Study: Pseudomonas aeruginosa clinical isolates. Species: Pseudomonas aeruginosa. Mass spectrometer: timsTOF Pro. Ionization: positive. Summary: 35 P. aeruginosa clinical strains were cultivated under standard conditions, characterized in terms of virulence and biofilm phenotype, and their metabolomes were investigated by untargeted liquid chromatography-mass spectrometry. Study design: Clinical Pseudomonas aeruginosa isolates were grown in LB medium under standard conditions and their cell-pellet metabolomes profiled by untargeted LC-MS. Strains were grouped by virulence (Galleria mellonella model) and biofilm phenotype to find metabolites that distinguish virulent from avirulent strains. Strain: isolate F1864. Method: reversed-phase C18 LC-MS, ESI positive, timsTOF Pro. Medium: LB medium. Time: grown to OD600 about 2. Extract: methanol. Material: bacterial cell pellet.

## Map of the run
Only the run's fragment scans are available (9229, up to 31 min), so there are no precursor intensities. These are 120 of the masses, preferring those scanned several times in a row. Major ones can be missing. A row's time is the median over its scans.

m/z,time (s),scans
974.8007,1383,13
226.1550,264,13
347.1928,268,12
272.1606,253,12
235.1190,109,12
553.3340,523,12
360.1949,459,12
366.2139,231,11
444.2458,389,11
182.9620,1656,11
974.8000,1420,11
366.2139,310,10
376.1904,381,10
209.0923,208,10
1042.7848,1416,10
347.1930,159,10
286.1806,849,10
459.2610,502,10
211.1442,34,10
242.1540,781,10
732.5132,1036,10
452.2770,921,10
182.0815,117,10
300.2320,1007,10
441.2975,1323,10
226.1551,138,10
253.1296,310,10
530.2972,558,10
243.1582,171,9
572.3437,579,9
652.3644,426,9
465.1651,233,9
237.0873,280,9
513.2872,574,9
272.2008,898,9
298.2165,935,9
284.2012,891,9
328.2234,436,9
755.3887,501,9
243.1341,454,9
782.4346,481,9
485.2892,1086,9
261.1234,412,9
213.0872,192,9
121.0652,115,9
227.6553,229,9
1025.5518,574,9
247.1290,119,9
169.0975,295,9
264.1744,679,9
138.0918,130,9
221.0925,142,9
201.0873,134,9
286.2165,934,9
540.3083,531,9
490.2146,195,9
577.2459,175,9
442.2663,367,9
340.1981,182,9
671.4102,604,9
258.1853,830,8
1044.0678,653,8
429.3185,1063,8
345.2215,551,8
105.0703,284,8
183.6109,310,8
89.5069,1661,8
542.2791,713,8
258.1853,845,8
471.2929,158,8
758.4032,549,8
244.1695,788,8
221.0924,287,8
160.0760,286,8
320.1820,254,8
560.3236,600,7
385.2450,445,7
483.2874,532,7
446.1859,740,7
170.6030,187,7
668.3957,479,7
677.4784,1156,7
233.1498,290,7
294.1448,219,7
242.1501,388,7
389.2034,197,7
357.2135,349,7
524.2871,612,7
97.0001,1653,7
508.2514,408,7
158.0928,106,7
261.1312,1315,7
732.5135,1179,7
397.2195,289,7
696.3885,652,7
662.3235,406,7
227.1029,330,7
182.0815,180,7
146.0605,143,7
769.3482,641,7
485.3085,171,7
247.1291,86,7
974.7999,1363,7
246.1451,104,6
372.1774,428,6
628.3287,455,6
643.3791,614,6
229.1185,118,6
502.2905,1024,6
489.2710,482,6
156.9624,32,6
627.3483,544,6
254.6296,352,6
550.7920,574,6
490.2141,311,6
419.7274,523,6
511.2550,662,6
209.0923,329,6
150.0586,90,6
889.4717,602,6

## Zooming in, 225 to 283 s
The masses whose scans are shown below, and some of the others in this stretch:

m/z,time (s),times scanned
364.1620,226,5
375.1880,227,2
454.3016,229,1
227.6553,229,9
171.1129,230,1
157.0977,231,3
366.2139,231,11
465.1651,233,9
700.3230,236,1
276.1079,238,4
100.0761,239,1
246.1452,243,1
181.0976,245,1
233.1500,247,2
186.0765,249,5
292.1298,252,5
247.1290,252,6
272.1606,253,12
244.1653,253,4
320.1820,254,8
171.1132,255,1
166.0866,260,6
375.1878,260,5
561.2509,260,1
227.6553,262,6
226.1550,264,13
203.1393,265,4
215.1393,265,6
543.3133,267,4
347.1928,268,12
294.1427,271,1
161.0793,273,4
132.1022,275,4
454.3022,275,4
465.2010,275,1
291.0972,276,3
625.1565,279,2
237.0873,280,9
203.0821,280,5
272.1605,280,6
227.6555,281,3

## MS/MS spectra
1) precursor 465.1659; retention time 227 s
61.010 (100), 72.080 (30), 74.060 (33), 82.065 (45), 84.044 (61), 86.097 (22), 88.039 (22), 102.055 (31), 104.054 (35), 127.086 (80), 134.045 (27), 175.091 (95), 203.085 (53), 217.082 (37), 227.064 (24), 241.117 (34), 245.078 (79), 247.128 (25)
Likely formula C17H28N4O9S ([M+H]+, ion C17H29N4O9S+).
Assigned peaks:
  247.128 C14H19N2S+
  245.078 C9H13N2O6+
  217.082 C8H13N2O5+
  203.085 C8H15N2O2S+
  134.045 C4H8NO4+
  127.086 C6H11N2O+
  104.054 C4H10NS+
  102.055 C4H8NO2+
  88.039 C3H6NO2+
  86.097 C5H12N+
  84.044 C4H6NO+
  82.065 C5H8N+
  74.060 C3H8NO+
  72.080 C4H10N+
Chance of each structure for C17H28N4O9S [M+H]+:
  0.17 CSCCC(NC(=O)C(C)N)C(=O)NC(CCC(=O)O)C(=O)NC(CC(=O)O)C(=O)O (in silico)
  0.83 none of these

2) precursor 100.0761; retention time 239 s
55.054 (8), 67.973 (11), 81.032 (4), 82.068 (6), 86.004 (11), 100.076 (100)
Ion formula C5H10NO+; adduct and structure open. This scan alone may not settle the call.

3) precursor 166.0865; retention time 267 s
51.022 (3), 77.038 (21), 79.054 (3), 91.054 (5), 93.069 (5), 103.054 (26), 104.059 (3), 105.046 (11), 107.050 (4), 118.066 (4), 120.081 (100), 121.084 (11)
C9H11NO2, seen as [M+H]+. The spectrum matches Phenylalanine, NC(Cc1ccccc1)C(=O)O (MSI level 2).
Assigned peaks:
  120.081 C8H10N+ phenylalanine immonium
  107.050 C7H7O+
  103.054 C8H7+
  93.069 C7H9+ (piece *Cc1ccccc1)
  91.054 C7H7+ benzyl/tropylium
  79.054 C6H7+ (piece *c1ccccc1)
  77.038 C6H5+ phenyl

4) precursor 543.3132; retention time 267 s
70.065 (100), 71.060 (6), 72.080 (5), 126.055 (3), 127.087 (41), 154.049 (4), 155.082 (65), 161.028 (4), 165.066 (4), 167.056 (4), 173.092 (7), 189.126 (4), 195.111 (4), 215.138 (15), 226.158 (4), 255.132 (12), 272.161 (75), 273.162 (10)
Ion formula C24H43N6O8+; adduct and structure open.
Assigned peaks:
  272.161 C12H22N3O4+
  173.092 C7H13N2O3+
  155.082 C7H11N2O2+
  127.087 C6H11N2O+
  72.080 C4H10N+
  71.060 C3H7N2+
  70.065 C4H8N+

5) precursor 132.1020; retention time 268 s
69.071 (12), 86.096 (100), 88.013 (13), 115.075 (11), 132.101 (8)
Likely formula C6H13NO2 ([M+H]+, ion C6H14NO2+). Class: Carboxylic acids and derivatives.
Assigned peaks:
  132.101 precursor
  115.075 C6H11O2+
  86.096 C5H12N+
  69.071 C5H9+
Chance of each structure for C6H13NO2 [M+H]+:
  0.17 Leucine, CC(C)CC(N)C(=O)O
  0.05 Norleucine, CCCCC(N)C(=O)O
  0.03 Isoleucine, CCC(C)C(N)C(=O)O
  0.75 none of these

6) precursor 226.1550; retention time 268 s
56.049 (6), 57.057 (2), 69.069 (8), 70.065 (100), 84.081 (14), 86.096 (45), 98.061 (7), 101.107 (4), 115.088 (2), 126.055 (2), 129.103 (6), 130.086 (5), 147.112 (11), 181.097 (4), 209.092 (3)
Ion formula C11H20N3O2+; adduct and structure open.
Assigned peaks:
  181.097 C9H13N2O2+
  147.112 C6H15N2O2+
  130.086 C6H12NO2+
  129.103 C6H13N2O+
  98.061 C5H8NO+
  86.096 C5H12N+
  84.081 C5H10N+
  70.065 C4H8N+
  56.049 C3H6N+

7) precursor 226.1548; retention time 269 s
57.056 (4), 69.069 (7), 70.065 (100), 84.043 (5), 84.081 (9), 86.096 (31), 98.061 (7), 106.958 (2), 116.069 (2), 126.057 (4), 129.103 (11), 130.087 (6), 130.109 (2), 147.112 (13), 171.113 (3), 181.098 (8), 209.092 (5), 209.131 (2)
Ion formula C11H20N3O2+; adduct and structure open. Class: Carboxylic acids and derivatives. Possibly formed in the source.
Assigned peaks:
  181.098 C9H13N2O2+
  147.112 C6H15N2O2+
  130.087 C6H12NO2+
  129.103 C6H13N2O+
  98.061 C5H8NO+
  86.096 C5H12N+
  84.081 C5H10N+
  70.065 C4H8N+
  69.069 C5H9+

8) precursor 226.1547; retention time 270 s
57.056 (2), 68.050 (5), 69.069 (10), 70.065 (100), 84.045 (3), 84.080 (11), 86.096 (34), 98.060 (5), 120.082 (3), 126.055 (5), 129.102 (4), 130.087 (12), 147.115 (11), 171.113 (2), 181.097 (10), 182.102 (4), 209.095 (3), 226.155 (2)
Ion formula C11H20N3O2+; adduct and structure open. Possibly formed in the source.
Assigned peaks:
  226.155 precursor
  181.097 C9H13N2O2+
  130.087 C6H12NO2+
  129.102 C6H13N2O+
  126.055 C6H8NO2+
  98.060 C5H8NO+
  86.096 C5H12N+
  84.080 C5H10N+
  70.065 C4H8N+
  68.050 C4H6N+

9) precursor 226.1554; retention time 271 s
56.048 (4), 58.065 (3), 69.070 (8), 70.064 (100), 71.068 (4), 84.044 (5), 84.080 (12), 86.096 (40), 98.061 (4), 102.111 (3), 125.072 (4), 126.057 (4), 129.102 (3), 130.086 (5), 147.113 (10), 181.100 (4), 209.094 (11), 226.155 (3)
Ion formula C11H20N3O2+; adduct and structure open. Class: Carboxylic acids and derivatives. Possibly formed in the source.
Assigned peaks:
  226.155 precursor
  147.113 C6H15N2O2+
  130.086 C6H12NO2+
  86.096 C5H12N+
  84.080 C5H10N+
  84.044 C4H6NO+
  70.064 C4H8N+
  69.070 C5H9+

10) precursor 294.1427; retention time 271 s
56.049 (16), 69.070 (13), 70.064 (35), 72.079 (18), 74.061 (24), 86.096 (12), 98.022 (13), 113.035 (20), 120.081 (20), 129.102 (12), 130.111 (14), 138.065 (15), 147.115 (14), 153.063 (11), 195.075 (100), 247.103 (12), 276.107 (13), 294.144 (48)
Best ion formula, uncertain: C12H21N3NaO4+.
Assigned peaks:
  294.144 precursor
  195.075 C7H12N2NaO3+
  153.063 C5H10N2NaO2+
  129.102 C6H13N2O+
  120.081 C8H10N+
  113.035 C4H5N2O2+
  98.022 C2H5NNaO2+
  86.096 C5H12N+
  74.061 C3H8NO+
  70.064 C4H8N+
  69.070 C5H9+
  56.049 C3H6N+
Chance of each structure for C12H21N3O4 [M+Na]+:
  0.19 Val-Pro-Gly, CC(C)C(N)C(=O)N1CCCC1C(=O)NCC(=O)O
  0.81 none of these

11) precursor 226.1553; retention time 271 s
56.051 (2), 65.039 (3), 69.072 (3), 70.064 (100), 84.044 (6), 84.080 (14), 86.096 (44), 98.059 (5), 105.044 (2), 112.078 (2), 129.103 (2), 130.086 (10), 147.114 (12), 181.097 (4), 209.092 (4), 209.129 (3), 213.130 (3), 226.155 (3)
Ion formula C11H20N3O2+; adduct and structure open. Possibly formed in the source.
Assigned peaks:
  226.155 precursor
  130.086 C6H12NO2+
  86.096 C5H12N+
  84.080 C5H10N+
  84.044 C4H6NO+
  70.064 C4H8N+

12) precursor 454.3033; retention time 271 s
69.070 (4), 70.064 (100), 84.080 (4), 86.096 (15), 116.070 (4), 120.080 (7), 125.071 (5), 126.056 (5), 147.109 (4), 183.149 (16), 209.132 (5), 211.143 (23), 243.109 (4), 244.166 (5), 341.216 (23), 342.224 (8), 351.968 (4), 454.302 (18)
Likely formula C22H39N5O5 ([M+H]+, ion C22H40N5O5+).
Assigned peaks:
  454.302 precursor
  244.166 C11H22N3O3+
  243.109 C9H15N4O4+
  211.143 C9H17N5O+•
  183.149 C10H19N2O+
  126.056 C6H8NO2+
  125.071 C6H9N2O+
  86.096 C5H12N+
  84.080 C5H10N+
  70.064 C4H8N+
Chance of each structure for C22H39N5O5 [M+H]+:
  0.20 CCC(C)C(N)C(=O)N1CCCC1C(=O)N1CCCC1C(=O)NC(CCCCN)C(=O)O (in silico)
  0.80 none of these

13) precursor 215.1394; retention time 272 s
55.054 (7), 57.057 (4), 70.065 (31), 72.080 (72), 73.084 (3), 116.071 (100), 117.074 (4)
Valylproline, C10H18N2O3, [M+H]+, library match (level 2). SMILES CC(C)C(N)C(=O)N1CCCC1C(=O)O.
Assigned peaks:
  116.071 C5H10NO2+ (piece *N1CCCC1C(=O)O)
  72.080 C4H10N+ valine immonium
  70.065 C4H8N+ pyrrolinium (proline/pyrrolidine immonium)
  55.054 C4H7+

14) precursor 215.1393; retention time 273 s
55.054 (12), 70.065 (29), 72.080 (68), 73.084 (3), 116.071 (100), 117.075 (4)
Neutral formula C10H18N2O3 ([M+H]+); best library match Valylproline, SMILES CC(C)C(N)C(=O)N1CCCC1C(=O)O.
Assigned peaks:
  116.071 C5H10NO2+ (piece *N1CCCC1C(=O)O)
  72.080 C4H10N+ valine immonium
  70.065 C4H8N+ pyrrolinium (proline/pyrrolidine immonium)
  55.054 C4H7+

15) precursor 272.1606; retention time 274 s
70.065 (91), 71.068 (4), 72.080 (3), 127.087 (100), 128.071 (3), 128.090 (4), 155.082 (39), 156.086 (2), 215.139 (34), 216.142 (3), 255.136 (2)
Ion formula C12H22N3O4+; adduct and structure open.
Assigned peaks:
  215.139 C10H19N2O3+
  155.082 C7H11N2O2+
  127.087 C6H11N2O+
  70.065 C4H8N+

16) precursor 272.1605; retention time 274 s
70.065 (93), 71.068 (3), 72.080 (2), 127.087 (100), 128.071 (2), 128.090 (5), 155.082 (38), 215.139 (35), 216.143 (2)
Ion formula C12H22N3O4+; adduct and structure open.
Assigned peaks:
  215.139 C10H19N2O3+
  155.082 C7H11N2O2+
  127.087 C6H11N2O+
  70.065 C4H8N+

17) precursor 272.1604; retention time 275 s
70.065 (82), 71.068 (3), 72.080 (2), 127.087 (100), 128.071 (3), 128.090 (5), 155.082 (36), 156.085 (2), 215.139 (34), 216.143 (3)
Ion formula C12H22N3O4+; adduct and structure open.
Assigned peaks:
  215.139 C10H19N2O3+
  155.082 C7H11N2O2+
  127.087 C6H11N2O+
  70.065 C4H8N+

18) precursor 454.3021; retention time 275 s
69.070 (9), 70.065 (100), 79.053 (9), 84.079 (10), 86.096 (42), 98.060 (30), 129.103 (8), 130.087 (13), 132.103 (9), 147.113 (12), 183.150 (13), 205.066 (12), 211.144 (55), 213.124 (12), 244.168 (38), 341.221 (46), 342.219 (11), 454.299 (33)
Likely formula C22H39N5O5 ([M+H]+, ion C22H40N5O5+). Class: Polypeptides.
Assigned peaks:
  454.299 precursor
  342.219 C20H28N3O2+
  213.124 C10H17N2O3+
  211.144 C11H19N2O2+
  205.066 C15H9O+
  183.150 C10H19N2O+
  147.113 C6H15N2O2+
  132.103 C6H14NO2+
  130.087 C6H12NO2+
  129.103 C6H13N2O+
  98.060 C5H8NO+
  70.065 C4H8N+
  69.070 C5H9+
Chance of each structure for C22H39N5O5 [M+H]+:
  0.20 CCC(C)C(N)C(=O)N1CCCC1C(=O)N1CCCC1C(=O)NC(CCCCN)C(=O)O (in silico)
  0.80 none of these

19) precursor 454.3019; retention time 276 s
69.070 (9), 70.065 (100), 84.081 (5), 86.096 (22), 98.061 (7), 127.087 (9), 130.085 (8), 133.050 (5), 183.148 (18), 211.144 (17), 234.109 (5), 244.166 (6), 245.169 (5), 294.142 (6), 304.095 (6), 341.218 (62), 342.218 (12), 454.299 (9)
Likely formula C22H39N5O5 ([M+H]+, ion C22H40N5O5+). Class: Polypeptides.
Assigned peaks:
  454.299 precursor
  342.218 C20H28N3O2+
  341.218 C16H29N4O4+
  244.166 C11H22N3O3+
  234.109 C8H16N3O5+
  211.144 C11H19N2O2+
  127.087 C6H11N2O+
  86.096 C5H12N+
  84.081 C5H10N+
  70.065 C4H8N+
  69.070 C5H9+
Chance of each structure for C22H39N5O5 [M+H]+:
  0.20 CCC(C)C(N)C(=O)N1CCCC1C(=O)N1CCCC1C(=O)NC(CCCCN)C(=O)O (in silico)
  0.80 none of these

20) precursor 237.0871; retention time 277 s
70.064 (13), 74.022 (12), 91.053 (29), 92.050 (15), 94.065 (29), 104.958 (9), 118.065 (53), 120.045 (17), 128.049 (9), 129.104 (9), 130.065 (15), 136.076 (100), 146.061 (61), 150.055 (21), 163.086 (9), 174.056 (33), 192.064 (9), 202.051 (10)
Level 3: C11H12N2O4 | [M+H]+ | Formylkynurenine or isomer | NC(CC(=O)c1ccccc1NC=O)C(=O)O.
Assigned peaks:
  202.051 C11H8NO3+
  174.056 C10H8NO2+
  163.086 C9H11N2O+
  150.055 C8H8NO2+
  146.061 C9H8NO+
  136.076 C8H10NO+
  130.065 C9H8N+
  120.045 C7H6NO+
  118.065 C8H8N+
  94.065 C6H8N+

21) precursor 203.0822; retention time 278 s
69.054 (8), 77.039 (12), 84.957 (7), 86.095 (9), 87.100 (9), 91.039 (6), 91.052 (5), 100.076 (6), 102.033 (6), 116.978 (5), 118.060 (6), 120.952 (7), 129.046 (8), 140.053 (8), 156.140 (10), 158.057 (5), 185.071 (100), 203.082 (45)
Likely formula C11H10N2O2 ([M+H]+, ion C11H11N2O2+).
Assigned peaks:
  203.082 precursor
  185.071 C11H9N2O+
  102.033 C7H4N+
  77.039 C6H5+
Chance of each structure for C11H10N2O2 [M+H]+:
  0.34 Vasicinone, O=c1c2ccccc2nc2n1CCC2O
  0.66 none of these

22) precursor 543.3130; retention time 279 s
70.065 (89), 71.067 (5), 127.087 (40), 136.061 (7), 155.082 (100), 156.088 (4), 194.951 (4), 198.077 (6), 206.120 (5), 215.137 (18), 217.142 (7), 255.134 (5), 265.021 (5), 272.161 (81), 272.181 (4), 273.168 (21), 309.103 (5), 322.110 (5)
Ion formula C24H43N6O8+; adduct and structure open.
Assigned peaks:
  309.103 C9H17N4O8+
  273.168 C10H21N6O3+
  272.161 C12H22N3O4+
  265.021 C9H5N4O6+
  255.134 C12H19N2O4+
  217.142 C7H17N6O2+
  156.088 C5H10N5O+
  155.082 C7H11N2O2+
  127.087 C6H11N2O+
  70.065 C4H8N+

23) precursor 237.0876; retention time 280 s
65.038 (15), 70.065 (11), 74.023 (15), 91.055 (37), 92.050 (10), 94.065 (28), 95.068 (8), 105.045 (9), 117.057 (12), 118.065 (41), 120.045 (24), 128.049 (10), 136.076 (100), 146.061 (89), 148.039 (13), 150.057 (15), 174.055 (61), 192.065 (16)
C11H12N2O4, [M+H]+: Formylkynurenine or an isomer (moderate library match). NC(CC(=O)c1ccccc1NC=O)C(=O)O.
Assigned peaks:
  192.065 C10H10NO3+
  174.055 C10H8NO2+
  148.039 C8H6NO2+
  146.061 C9H8NO+
  136.076 C8H10NO+
  120.045 C7H6NO+
  118.065 C8H8N+
  94.065 C6H8N+
  91.055 C7H7+
  74.023 C2H4NO2+
  70.065 C4H8N+

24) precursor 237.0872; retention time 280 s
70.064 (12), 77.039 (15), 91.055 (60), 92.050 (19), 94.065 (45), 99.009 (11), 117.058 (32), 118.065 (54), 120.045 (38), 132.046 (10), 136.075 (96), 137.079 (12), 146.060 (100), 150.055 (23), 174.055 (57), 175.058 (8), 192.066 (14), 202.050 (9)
[M+H]+ of C11H12N2O4. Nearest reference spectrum Formylkynurenine, NC(CC(=O)c1ccccc1NC=O)C(=O)O; the fit is partial, so an isomer is as likely.
Assigned peaks:
  202.050 C11H8NO3+
  192.066 C10H10NO3+
  174.055 C10H8NO2+
  150.055 C8H8NO2+
  146.060 C9H8NO+
  136.075 C8H10NO+
  132.046 C8H6NO+
  120.045 C7H6NO+
  118.065 C8H8N+
  94.065 C6H8N+
  91.055 C7H7+
  70.064 C4H8N+

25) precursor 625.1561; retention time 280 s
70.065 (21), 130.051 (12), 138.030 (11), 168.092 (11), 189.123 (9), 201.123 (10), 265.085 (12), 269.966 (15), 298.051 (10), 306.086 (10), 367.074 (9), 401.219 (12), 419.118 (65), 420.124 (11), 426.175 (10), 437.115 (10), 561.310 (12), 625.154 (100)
Low-mass fragments fit 138.030 C5H4N3O2+, 130.051 C5H8NO3+, 70.065 C4H8N+. Formula: undetermined. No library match.

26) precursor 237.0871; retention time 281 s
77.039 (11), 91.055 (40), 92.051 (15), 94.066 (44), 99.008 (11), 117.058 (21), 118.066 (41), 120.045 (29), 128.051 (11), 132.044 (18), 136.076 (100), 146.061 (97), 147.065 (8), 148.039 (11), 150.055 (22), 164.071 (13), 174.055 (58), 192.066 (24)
Level 3: C11H12N2O4 | [M+H]+ | Formylkynurenine or isomer | NC(CC(=O)c1ccccc1NC=O)C(=O)O.
Assigned peaks:
  192.066 C10H10NO3+
  174.055 C10H8NO2+
  164.071 C9H10NO2+
  150.055 C8H8NO2+
  148.039 C8H6NO2+
  146.061 C9H8NO+
  136.076 C8H10NO+
  132.044 C8H6NO+
  120.045 C7H6NO+
  118.066 C8H8N+
  99.008 C4H3O3+
  94.066 C6H8N+
  91.055 C7H7+

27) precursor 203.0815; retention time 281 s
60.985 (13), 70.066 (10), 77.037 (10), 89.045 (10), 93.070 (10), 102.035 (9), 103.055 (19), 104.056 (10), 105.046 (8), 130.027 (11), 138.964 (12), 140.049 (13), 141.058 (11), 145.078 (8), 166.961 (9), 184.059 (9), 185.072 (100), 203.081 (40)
Likely formula C11H10N2O2 ([M+H]+, ion C11H11N2O2+).
Assigned peaks:
  203.081 precursor
  185.072 C11H9N2O+
  141.058 C10H7N+•
  105.046 C6H5N2+
  103.055 C8H7+
  102.035 C7H4N+
  93.070 C7H9+
Chance of each structure for C11H10N2O2 [M+H]+:
  0.33 Vasicinone, O=c1c2ccccc2nc2n1CCC2O
  0.67 none of these

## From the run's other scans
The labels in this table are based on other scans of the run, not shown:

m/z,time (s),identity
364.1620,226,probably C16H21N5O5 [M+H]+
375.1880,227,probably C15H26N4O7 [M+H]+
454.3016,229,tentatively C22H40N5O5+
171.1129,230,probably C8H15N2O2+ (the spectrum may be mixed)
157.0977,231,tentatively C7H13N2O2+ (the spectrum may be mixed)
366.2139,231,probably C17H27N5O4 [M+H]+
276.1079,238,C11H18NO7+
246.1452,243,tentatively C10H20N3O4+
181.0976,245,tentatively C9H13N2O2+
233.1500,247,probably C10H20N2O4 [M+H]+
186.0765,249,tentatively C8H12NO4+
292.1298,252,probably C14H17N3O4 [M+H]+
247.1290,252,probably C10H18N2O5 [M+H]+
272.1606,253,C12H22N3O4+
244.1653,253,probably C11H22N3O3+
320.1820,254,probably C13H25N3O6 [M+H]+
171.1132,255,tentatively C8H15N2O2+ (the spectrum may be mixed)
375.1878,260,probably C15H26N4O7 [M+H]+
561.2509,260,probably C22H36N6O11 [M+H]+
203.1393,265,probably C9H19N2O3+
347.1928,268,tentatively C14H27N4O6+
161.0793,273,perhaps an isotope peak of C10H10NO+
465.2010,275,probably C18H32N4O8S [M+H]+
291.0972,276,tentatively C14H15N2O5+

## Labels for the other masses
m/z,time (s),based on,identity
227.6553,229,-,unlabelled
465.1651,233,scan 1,probably C17H28N4O9S [M+H]+
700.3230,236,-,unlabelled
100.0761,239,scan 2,probably C5H10NO+
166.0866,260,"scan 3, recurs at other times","putatively Phenylalanine, C9H11NO2 [M+H]+ (perhaps background, or a peak's tail)"
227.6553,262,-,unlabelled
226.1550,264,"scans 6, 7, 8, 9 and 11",C11H20N3O2+
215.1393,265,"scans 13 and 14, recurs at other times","putatively Valylproline, C10H18N2O3 [M+H]+ (perhaps background, or a peak's tail)"
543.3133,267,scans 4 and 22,C24H43N6O8+
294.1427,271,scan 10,tentatively C12H21N3NaO4+
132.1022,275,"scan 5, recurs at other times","probably C6H13NO2 [M+H]+ (perhaps background, or a peak's tail)"
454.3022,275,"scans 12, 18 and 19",probably C22H39N5O5 [M+H]+
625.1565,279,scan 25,unlabelled
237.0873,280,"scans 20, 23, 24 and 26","tentatively Formylkynurenine or an isomer, C11H12N2O4 [M+H]+"
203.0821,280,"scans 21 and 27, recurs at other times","probably C11H10N2O2 [M+H]+ (perhaps background, or a peak's tail)"
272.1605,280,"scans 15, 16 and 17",C12H22N3O4+
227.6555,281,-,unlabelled